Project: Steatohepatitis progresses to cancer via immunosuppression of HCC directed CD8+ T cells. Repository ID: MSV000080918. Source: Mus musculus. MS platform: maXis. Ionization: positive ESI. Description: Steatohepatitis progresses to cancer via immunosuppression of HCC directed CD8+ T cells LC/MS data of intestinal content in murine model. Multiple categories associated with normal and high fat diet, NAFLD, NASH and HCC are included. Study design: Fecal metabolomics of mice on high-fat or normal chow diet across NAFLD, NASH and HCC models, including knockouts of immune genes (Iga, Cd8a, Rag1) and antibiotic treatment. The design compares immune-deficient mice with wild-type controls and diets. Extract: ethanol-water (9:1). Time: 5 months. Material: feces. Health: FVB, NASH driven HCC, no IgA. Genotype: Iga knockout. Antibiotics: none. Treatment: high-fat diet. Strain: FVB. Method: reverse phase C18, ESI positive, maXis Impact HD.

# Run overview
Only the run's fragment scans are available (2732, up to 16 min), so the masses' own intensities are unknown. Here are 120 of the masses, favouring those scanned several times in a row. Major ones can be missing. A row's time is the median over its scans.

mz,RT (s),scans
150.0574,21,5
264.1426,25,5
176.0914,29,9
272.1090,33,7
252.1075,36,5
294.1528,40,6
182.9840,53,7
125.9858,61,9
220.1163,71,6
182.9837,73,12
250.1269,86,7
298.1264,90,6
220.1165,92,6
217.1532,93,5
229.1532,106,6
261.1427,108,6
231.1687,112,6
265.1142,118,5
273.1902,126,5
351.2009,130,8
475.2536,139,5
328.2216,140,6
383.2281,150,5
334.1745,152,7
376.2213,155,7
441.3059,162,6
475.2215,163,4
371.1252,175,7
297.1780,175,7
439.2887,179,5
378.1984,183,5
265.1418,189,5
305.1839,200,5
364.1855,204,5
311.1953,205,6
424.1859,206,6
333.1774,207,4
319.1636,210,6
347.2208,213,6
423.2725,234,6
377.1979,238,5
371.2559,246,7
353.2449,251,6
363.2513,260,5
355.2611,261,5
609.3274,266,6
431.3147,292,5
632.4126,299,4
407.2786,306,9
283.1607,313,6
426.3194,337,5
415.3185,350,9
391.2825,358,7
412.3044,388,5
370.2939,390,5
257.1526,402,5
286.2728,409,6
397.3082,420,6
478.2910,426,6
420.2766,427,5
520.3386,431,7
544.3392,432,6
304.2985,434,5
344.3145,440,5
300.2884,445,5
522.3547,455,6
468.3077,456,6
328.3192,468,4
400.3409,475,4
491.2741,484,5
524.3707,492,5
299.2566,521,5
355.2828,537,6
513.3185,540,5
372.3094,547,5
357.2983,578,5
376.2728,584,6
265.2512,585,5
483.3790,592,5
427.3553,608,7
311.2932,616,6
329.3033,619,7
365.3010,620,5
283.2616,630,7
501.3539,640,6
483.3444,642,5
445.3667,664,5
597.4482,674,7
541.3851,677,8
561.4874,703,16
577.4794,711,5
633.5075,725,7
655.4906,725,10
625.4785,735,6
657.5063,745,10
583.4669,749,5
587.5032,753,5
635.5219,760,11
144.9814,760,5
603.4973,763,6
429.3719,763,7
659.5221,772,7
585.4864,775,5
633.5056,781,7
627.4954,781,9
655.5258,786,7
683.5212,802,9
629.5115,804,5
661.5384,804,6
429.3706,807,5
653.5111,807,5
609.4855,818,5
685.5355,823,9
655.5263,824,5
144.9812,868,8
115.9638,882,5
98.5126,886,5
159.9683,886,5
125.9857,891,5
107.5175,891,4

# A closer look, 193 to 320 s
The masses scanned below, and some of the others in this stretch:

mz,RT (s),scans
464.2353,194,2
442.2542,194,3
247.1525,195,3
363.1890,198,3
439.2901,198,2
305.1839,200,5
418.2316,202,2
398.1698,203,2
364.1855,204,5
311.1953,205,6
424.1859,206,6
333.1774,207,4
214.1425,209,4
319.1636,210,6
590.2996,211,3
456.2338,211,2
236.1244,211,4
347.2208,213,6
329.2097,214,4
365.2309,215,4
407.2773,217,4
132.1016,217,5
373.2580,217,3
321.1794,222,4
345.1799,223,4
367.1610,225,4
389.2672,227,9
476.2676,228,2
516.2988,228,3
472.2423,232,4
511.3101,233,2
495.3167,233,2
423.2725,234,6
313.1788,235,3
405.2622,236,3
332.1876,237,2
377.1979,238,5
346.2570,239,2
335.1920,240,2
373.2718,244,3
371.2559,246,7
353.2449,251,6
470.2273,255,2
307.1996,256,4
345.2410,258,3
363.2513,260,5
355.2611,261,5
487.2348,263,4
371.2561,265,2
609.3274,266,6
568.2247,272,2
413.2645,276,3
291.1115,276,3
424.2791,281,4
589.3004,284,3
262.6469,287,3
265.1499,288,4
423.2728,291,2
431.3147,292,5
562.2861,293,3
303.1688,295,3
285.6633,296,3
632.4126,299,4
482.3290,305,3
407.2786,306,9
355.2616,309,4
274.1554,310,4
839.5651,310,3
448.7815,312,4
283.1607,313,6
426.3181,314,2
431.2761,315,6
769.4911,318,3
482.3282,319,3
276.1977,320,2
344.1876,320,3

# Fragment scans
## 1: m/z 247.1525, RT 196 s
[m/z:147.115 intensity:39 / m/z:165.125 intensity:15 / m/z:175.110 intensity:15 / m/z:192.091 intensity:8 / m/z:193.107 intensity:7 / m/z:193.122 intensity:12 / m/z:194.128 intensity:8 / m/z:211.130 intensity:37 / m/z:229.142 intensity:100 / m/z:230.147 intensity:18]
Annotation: Likely formula C12H22O5 ([M+H]+, ion C12H23O5+). (p = 0.94).
Peaks:
- m/z 229.142 C12H21O4+ loss of H2O
- m/z 211.130 C12H19O3+ loss of 2 H2O
- m/z 193.122 C12H17O2+ loss of 3 H2O
- m/z 193.107 C8H17O5+ loss of C4H6
- m/z 175.110 C12H15O+
- m/z 165.125 C11H17O+
- m/z 147.115 C11H15+

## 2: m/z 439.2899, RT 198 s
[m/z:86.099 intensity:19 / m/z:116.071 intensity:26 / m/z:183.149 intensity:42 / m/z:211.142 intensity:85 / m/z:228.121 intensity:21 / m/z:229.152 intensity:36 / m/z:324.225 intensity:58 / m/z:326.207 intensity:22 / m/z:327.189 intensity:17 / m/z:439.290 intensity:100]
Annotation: Likely formula C22H38N4O5 ([M+H]+, ion C22H39N4O5+). (p = 0.91). Likely class: Polypeptides.
Peaks:
- m/z 439.290 precursor
- m/z 327.189 C16H27N2O5+
- m/z 324.225 C17H30N3O3+
- m/z 229.152 C11H21N2O3+
- m/z 228.121 C11H18NO4+
- m/z 211.142 C11H19N2O2+
- m/z 183.149 C10H19N2O+
- m/z 116.071 C5H10NO2+

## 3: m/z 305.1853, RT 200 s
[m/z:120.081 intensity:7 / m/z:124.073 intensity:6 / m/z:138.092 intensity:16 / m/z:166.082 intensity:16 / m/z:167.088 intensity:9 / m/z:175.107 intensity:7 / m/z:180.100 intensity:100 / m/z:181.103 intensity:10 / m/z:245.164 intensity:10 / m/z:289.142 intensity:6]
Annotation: Composition C17H25N2O3+; not identified further. (p = 0.98).
Peaks:
- m/z 245.164 C15H21N2O+ loss of C2H4O2
- m/z 180.100 C10H14NO2+
- m/z 175.107 C7H15N2O3+
- m/z 138.092 C8H12NO+
- m/z 124.073 C7H10NO+
- m/z 120.081 C8H10N+

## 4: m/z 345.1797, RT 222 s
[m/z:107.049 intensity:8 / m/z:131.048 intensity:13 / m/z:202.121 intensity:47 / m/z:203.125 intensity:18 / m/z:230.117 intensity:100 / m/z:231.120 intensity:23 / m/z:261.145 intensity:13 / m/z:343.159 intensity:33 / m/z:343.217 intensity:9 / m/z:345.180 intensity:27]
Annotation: Likely formula C19H24N2O4 ([M+H]+, ion C19H25N2O4+). (p = 0.82).
Peaks:
- m/z 345.180 precursor
- m/z 261.145 C16H21O3+ loss of C3H4N2O
- m/z 230.117 C14H16NO2+
- m/z 202.121 C13H16NO+
- m/z 131.048 C9H7O+
- m/z 107.049 C7H7O+

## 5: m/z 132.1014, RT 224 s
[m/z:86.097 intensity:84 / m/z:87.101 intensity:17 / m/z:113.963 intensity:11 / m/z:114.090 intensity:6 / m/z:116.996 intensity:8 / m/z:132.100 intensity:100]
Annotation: Tentatively Leucine, CC(C)CC(N)C(=O)O or a related isomer (C6H13NO2, [M+H]+). (p = 0.61). Likely class: Carboxylic acids and derivatives.
Peaks:
- m/z 132.100 precursor
- m/z 114.090 C6H12NO+ loss of H2O
- m/z 86.097 C5H12N+ loss of CH2O2

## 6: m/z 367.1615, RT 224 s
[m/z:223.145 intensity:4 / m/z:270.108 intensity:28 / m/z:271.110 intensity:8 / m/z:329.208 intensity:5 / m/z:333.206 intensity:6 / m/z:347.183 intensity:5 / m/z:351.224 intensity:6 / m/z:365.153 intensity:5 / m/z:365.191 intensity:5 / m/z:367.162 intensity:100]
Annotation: Comes out with scan 4, and together they fit one molecule, C19H24N2O4, as [M+H]+ there and [M+Na]+ here. So this ion is probably C19H24N2NaO4+.

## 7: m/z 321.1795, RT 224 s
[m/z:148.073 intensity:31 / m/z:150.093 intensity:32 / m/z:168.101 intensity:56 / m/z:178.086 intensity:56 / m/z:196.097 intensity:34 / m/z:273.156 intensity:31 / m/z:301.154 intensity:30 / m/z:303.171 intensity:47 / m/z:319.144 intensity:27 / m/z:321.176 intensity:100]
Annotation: Composition C17H25N2O4+; not identified further. This scan alone may not settle the call.

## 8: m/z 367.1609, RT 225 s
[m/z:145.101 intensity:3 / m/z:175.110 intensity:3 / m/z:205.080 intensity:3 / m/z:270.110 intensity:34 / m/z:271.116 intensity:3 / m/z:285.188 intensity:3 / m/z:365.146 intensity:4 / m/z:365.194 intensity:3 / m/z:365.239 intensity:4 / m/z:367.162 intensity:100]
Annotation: Comes out with scan 4, and the two masses fit one molecule, C19H24N2O4, as [M+H]+ there and [M+Na]+ here. So this ion is probably C19H24N2NaO4+.
Peaks:
- m/z 367.162 precursor
- m/z 205.080 C10H14NaO3+
- m/z 175.110 C12H15O+
- m/z 145.101 C11H13+

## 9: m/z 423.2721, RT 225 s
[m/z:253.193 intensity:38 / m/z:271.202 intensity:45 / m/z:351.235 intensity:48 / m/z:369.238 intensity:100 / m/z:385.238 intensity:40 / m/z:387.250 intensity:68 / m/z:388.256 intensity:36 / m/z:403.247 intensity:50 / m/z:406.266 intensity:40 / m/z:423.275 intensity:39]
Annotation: Ion formula probably C24H39O6+.

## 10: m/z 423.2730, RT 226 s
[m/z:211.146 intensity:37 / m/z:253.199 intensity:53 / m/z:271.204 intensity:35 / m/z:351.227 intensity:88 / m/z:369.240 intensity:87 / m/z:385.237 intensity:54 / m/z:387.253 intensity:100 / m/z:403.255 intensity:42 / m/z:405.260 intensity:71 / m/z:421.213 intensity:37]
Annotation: Ion formula probably C24H39O6+. (p = 0.82). Likely class: Steroids and steroid derivatives.
Ranked candidates for C24H38O6 [M+H]+:
- CC(CCC(=O)O)C1CCC2C3C(O)CC4CC(O)CCC4(C)C3C(=O)C(O)C12C 10%
- COC(=O)CCC(=O)C1CCC2C3C(O)CC4CC(O)CCC4(C)C3CC(O)C12C 6%
- other 84%
Peaks:
- m/z 405.260 C24H37O5+ loss of H2O
- m/z 387.253 C24H35O4+ loss of 2 H2O
- m/z 369.240 C24H33O3+ loss of 3 H2O
- m/z 351.227 C24H31O2+
- m/z 271.204 C19H27O+
- m/z 211.146 C16H19+

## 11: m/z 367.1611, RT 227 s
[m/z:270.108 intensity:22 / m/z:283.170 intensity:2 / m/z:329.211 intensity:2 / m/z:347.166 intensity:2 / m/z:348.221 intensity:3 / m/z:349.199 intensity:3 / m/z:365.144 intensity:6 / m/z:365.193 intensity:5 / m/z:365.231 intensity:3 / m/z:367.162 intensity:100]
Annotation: Appears at about the same time as scan 4, and together they fit one molecule, C19H24N2O4, as [M+H]+ there and [M+Na]+ here. The ion is then C19H24N2NaO4+.

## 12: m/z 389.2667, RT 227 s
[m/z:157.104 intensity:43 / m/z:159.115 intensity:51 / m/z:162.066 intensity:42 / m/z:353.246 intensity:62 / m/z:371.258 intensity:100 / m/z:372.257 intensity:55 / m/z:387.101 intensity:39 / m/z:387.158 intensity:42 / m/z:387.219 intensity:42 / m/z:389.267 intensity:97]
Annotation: Composition C24H37O4+; not identified further.

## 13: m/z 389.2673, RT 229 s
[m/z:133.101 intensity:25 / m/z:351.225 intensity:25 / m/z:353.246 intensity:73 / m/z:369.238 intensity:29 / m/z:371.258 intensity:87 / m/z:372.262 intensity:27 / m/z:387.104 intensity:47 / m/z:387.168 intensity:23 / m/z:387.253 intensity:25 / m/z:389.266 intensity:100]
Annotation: Composition C24H37O4+; not identified further.

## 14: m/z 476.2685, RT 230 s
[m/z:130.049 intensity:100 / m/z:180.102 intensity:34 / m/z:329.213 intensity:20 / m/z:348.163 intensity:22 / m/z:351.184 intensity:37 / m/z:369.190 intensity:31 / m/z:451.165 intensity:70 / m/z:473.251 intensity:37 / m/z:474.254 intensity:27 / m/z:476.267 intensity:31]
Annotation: Ion formula probably C23H42NO7S+. This scan alone may not settle the call. (p = 0.58).
Peaks:
- m/z 476.267 precursor
- m/z 351.184 C16H31O6S+
- m/z 329.213 C18H33O3S+
- m/z 180.102 C10H14NO2+
- m/z 130.049 C5H8NO3+

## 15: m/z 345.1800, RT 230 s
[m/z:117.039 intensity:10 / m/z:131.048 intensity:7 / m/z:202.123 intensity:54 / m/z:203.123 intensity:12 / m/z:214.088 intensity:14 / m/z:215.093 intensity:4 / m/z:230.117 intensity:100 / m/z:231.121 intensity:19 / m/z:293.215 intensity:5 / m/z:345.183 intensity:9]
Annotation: Likely formula C19H24N2O4 ([M+H]+, ion C19H25N2O4+). This scan alone may not settle the call. (p = 0.77).
Peaks:
- m/z 345.183 precursor
- m/z 230.117 C14H16NO2+
- m/z 202.123 C13H16NO+
- m/z 131.048 C9H7O+

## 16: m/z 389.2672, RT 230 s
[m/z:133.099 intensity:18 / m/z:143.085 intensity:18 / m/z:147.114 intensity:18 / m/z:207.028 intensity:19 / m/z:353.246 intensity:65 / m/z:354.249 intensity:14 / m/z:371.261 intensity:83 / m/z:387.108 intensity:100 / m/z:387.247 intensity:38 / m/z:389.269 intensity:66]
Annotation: Composition C24H37O4+; not identified further.

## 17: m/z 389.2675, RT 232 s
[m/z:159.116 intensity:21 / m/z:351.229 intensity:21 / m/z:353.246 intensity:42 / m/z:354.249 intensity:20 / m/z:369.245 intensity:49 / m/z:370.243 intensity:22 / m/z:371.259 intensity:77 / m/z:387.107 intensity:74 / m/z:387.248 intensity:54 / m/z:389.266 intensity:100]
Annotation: Composition C24H37O4+; not identified further.

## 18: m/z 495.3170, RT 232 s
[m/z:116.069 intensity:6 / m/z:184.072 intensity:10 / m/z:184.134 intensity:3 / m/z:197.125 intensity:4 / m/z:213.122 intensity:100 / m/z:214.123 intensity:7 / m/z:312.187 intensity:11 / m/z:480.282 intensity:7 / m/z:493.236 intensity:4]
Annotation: Ion formula probably C25H43N4O6+. (p = 0.67).
Peaks:
- m/z 312.187 C15H26N3O4+
- m/z 213.122 C10H17N2O3+
- m/z 184.072 C7H10N3O3+

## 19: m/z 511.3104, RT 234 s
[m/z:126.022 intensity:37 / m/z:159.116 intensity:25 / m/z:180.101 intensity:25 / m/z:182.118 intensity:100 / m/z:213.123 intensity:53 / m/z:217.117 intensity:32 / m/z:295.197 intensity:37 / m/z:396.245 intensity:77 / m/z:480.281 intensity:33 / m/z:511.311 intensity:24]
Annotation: Likely formula C25H42N4O7 ([M+H]+, ion C25H43N4O7+). This scan alone may not settle the call. (p = 0.86).
Peaks:
- m/z 511.311 precursor
- m/z 396.245 C20H34N3O5+
- m/z 217.117 C9H17N2O4+
- m/z 213.123 C10H17N2O3+
- m/z 182.118 C10H16NO2+
- m/z 180.101 C10H14NO2+
- m/z 159.116 C12H15+

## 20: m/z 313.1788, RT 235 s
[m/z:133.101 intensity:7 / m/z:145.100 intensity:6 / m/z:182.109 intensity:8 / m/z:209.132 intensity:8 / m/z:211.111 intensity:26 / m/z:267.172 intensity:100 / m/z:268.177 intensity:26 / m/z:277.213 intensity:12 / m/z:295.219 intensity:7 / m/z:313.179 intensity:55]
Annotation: Likely formula C20H24O3 ([M+H]+, ion C20H25O3+). (p = 0.83).
Peaks:
- m/z 313.179 precursor
- m/z 267.172 C19H23O+ loss of CH2O2
- m/z 211.111 C15H15O+
- m/z 209.132 C16H17+
- m/z 145.100 C11H13+
- m/z 133.101 C10H13+

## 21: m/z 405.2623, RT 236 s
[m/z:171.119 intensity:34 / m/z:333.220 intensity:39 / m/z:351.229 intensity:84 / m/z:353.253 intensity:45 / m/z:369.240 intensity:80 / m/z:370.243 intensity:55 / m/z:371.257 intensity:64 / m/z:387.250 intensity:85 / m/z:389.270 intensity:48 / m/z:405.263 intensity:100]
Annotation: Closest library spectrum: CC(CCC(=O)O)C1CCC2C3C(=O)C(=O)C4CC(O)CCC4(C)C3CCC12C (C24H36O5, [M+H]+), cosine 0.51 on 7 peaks; too weak to name it. No confident formula. Losses from the precursor: H2O to 387.250, 2 H2O to 369.240, 3 H2O to 351.229.

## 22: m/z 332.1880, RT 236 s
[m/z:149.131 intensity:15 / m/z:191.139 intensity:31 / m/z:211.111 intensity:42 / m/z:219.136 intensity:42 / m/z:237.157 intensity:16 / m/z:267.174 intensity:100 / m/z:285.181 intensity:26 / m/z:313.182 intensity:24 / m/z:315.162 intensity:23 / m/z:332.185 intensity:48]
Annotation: Ion formula probably C16H30NO4S+. This scan alone may not settle the call.

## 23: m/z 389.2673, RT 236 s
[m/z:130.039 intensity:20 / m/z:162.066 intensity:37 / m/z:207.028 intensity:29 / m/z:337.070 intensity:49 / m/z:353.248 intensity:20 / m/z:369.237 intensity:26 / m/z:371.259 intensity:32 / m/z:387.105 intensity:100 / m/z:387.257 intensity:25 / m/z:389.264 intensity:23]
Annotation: Ion formula probably C24H37O4+. Much of the strong signal is not assigned to this ion.

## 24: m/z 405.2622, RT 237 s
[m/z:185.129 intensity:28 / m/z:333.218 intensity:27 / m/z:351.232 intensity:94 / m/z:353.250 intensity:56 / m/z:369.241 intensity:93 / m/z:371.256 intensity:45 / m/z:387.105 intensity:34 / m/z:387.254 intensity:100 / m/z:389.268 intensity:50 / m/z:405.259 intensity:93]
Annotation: Likely formula C24H36O5 ([M+H]+, ion C24H37O5+). (p = 0.84). Likely class: Steroids and steroid derivatives.
Ranked candidates for C24H36O5 [M+H]+:
- 3alpha-Hydroxy-1,7-dioxo-5beta-cholan-24-oic Acid, CC(CCC(=O)O)C1CCC2C3C(=O)CC4CC(O)CC(=O)C4(C)C3CCC12C 6%
- 2beta,3beta-Dihydroxy-6-oxo-5alpha-chol-7-en-24-oic acid, CC(CCC(=O)O)C1CCC2C3=CC(=O)C4CC(O)C(O)CC4(C)C3CCC21C 6%
- 6,7-diketolithocholic acid, CC(CCC(=O)O)C1CCC2C3C(=O)C(=O)C4CC(O)CCC4(C)C3CCC12C 4%
- 3alpha,12alpha-Dihydroxy-6-oxo-5beta-chol-7-en-24-oic Acid, CC(CCC(=O)O)C1CCC2C3=CC(=O)C4CC(O)CCC4(C)C3CC(O)C21C 4%
- other 80%
Peaks:
- m/z 405.259 precursor
- m/z 387.254 C24H35O4+ loss of H2O
- m/z 369.241 C24H33O3+ loss of 2 H2O
- m/z 351.232 C24H31O2+ loss of 3 H2O
- m/z 333.218 C24H29O+

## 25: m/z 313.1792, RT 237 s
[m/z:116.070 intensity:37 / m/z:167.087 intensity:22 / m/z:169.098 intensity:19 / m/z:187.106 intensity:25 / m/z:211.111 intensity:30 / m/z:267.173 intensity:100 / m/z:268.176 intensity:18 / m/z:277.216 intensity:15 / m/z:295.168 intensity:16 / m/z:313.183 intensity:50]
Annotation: Likely formula C20H24O3 ([M+H]+, ion C20H25O3+). (p = 0.72).
Peaks:
- m/z 295.168 C20H23O2+ loss of H2O
- m/z 267.173 C19H23O+ loss of CH2O2
- m/z 211.111 C15H15O+

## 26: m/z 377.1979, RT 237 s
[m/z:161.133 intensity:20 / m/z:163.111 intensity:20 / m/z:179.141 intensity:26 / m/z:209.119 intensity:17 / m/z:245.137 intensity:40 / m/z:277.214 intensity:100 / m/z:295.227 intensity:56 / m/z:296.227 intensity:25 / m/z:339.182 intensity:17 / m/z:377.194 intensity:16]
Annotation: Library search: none. Ranked ion formulas (unconfirmed): C19H29N4O2S+ 0.15.

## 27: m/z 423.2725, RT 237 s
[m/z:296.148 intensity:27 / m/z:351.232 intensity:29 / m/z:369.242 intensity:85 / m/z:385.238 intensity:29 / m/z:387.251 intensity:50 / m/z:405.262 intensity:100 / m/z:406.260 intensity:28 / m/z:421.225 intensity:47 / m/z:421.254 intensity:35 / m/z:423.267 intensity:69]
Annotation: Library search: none. Ranked ion formulas (unconfirmed): C25H35N4O2+ 0.21. Losses from the precursor: H2O to 405.262, 2 H2O to 387.251, 3 H2O to 369.242.

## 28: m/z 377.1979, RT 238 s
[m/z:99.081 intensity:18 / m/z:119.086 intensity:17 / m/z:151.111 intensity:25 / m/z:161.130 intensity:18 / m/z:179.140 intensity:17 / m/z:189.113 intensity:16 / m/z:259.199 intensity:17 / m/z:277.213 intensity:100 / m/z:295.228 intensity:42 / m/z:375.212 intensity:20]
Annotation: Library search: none. No confident formula. Low-mass fragments fit 99.081 C6H11O+.

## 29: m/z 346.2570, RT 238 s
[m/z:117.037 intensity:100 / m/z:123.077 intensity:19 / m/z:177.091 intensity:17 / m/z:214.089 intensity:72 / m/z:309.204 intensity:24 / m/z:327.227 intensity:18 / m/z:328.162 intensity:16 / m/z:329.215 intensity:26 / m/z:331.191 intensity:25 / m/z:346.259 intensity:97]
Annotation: Ion formula probably C18H36NO5+. This scan alone may not settle the call. Much of the strong signal is not assigned to this ion.

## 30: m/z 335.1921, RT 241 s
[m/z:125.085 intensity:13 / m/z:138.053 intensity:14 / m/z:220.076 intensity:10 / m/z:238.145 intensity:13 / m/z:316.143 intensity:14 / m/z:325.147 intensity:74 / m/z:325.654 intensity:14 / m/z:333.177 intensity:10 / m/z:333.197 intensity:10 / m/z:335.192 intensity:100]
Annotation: Ion formula probably C16H28N2NaO4+. This scan alone may not settle the call.

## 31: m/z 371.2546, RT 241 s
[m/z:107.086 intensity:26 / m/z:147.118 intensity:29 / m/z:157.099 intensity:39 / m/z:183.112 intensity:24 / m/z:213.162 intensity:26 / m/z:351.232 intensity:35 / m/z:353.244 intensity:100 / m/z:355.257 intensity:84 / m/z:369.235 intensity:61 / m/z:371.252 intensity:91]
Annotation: Composition C24H35O3+; not identified further. This scan alone may not settle the call.

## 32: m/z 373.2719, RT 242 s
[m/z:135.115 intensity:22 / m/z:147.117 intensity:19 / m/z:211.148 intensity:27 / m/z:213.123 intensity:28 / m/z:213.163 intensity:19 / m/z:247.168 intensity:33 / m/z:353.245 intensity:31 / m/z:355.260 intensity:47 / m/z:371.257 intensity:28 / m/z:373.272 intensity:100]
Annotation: Ion formula probably C24H37O3+. (p = 0.90). Likely class: Steroids and steroid derivatives.
Peaks:
- m/z 373.272 precursor
- m/z 355.260 C24H35O2+ loss of H2O
- m/z 247.168 C16H23O2+
- m/z 213.163 C16H21+
- m/z 211.148 C16H19+
- m/z 147.117 C11H15+
- m/z 135.115 C10H15+

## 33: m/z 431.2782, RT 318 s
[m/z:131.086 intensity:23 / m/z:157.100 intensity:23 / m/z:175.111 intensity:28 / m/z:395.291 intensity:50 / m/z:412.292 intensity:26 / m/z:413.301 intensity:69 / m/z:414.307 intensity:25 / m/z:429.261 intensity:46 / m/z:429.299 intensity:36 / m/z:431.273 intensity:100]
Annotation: Composition C24H40NaO5+; not identified further. This scan alone may not settle the call.

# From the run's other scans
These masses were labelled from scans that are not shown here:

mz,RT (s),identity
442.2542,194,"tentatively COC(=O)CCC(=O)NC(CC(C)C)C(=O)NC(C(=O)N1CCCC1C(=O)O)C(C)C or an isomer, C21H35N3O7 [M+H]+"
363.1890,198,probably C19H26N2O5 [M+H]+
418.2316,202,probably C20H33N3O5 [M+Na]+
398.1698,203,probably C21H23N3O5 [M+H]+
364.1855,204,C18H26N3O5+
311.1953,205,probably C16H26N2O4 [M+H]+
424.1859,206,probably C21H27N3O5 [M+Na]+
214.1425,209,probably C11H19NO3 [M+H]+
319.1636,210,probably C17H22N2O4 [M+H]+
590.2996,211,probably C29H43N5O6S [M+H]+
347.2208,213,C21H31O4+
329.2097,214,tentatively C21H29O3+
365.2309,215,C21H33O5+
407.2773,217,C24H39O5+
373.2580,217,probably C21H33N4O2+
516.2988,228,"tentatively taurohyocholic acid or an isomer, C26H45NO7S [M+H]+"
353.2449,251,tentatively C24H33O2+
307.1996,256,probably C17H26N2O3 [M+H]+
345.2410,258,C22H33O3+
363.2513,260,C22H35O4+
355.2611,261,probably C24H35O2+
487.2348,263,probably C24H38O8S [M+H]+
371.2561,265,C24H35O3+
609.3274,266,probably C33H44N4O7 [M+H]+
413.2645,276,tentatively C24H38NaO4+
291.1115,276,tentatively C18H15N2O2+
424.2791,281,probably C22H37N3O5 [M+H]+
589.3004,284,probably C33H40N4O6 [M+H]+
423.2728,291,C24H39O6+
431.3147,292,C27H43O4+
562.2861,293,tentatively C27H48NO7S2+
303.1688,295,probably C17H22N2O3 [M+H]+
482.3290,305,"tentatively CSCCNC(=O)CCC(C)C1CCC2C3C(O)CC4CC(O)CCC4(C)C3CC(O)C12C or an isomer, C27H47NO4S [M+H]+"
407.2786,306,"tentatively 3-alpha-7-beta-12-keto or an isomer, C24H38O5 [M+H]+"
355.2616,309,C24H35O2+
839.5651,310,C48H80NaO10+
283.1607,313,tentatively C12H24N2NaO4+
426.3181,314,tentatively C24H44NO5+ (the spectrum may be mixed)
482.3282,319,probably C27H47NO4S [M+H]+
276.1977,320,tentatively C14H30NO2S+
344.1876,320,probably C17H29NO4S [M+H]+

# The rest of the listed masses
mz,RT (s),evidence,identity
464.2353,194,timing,probably [M+Na]+ of the molecule that gives 442.2542 (C21H35N3O7)
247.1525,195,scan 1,probably C12H22O5 [M+H]+
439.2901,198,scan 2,probably C22H38N4O5 [M+H]+
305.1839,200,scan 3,C17H25N2O3+
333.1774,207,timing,probably [M+Na]+ of the molecule that gives 311.1953 (C16H26N2O4)
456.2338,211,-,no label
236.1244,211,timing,probably [M+Na]+ of the molecule that gives 214.1425 (C11H19NO3)
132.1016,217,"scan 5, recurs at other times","tentatively Leucine or an isomer, C6H13NO2 [M+H]+ (perhaps background, or a peak's tail)"
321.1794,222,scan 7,probably C17H25N2O4+
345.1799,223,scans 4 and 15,probably C19H24N2O4 [M+H]+
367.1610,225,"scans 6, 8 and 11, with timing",probably [M+Na]+ of the molecule that gives 345.1799 (C19H24N2O4)
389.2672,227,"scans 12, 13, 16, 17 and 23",probably C24H37O4+
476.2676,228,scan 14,tentatively C23H42NO7S+
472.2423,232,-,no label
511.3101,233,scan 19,probably C25H42N4O7 [M+H]+
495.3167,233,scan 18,tentatively C25H43N4O6+
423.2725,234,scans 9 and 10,tentatively C24H39O6+
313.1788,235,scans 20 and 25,probably C20H24O3 [M+H]+
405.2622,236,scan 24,probably C24H36O5 [M+H]+
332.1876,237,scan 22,tentatively C16H30NO4S+
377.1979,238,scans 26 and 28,no label
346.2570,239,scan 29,tentatively C18H36NO5+ (the spectrum may be mixed)
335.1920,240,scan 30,tentatively C16H28N2NaO4+
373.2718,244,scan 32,tentatively C24H37O3+
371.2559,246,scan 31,probably C24H35O3+
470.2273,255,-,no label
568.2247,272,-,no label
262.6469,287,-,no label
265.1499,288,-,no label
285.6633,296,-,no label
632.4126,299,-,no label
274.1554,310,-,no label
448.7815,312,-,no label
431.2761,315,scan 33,probably C24H40NaO5+
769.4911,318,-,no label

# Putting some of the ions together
- At 194 s, 2 masses probably come from one molecule, tentatively COC(=O)CCC(=O)NC(CC(C)C)C(=O)NC(C(=O)N1CCCC1C(=O)O)C(C)C or an isomer (C21H35N3O7): 442.2542 [M+H]+ and 464.2353 [M+Na]+.
- At 205 s, 2 masses probably come from one molecule, C16H26N2O4: 311.1953 [M+H]+ and 333.1774 [M+Na]+.
- At 209 s, 2 masses probably come from one molecule, C11H19NO3: 214.1425 [M+H]+ and 236.1244 [M+Na]+.
- At 223 s, 2 masses probably come from one molecule, C19H24N2O4: 345.1799 [M+H]+ and 367.1610 [M+Na]+.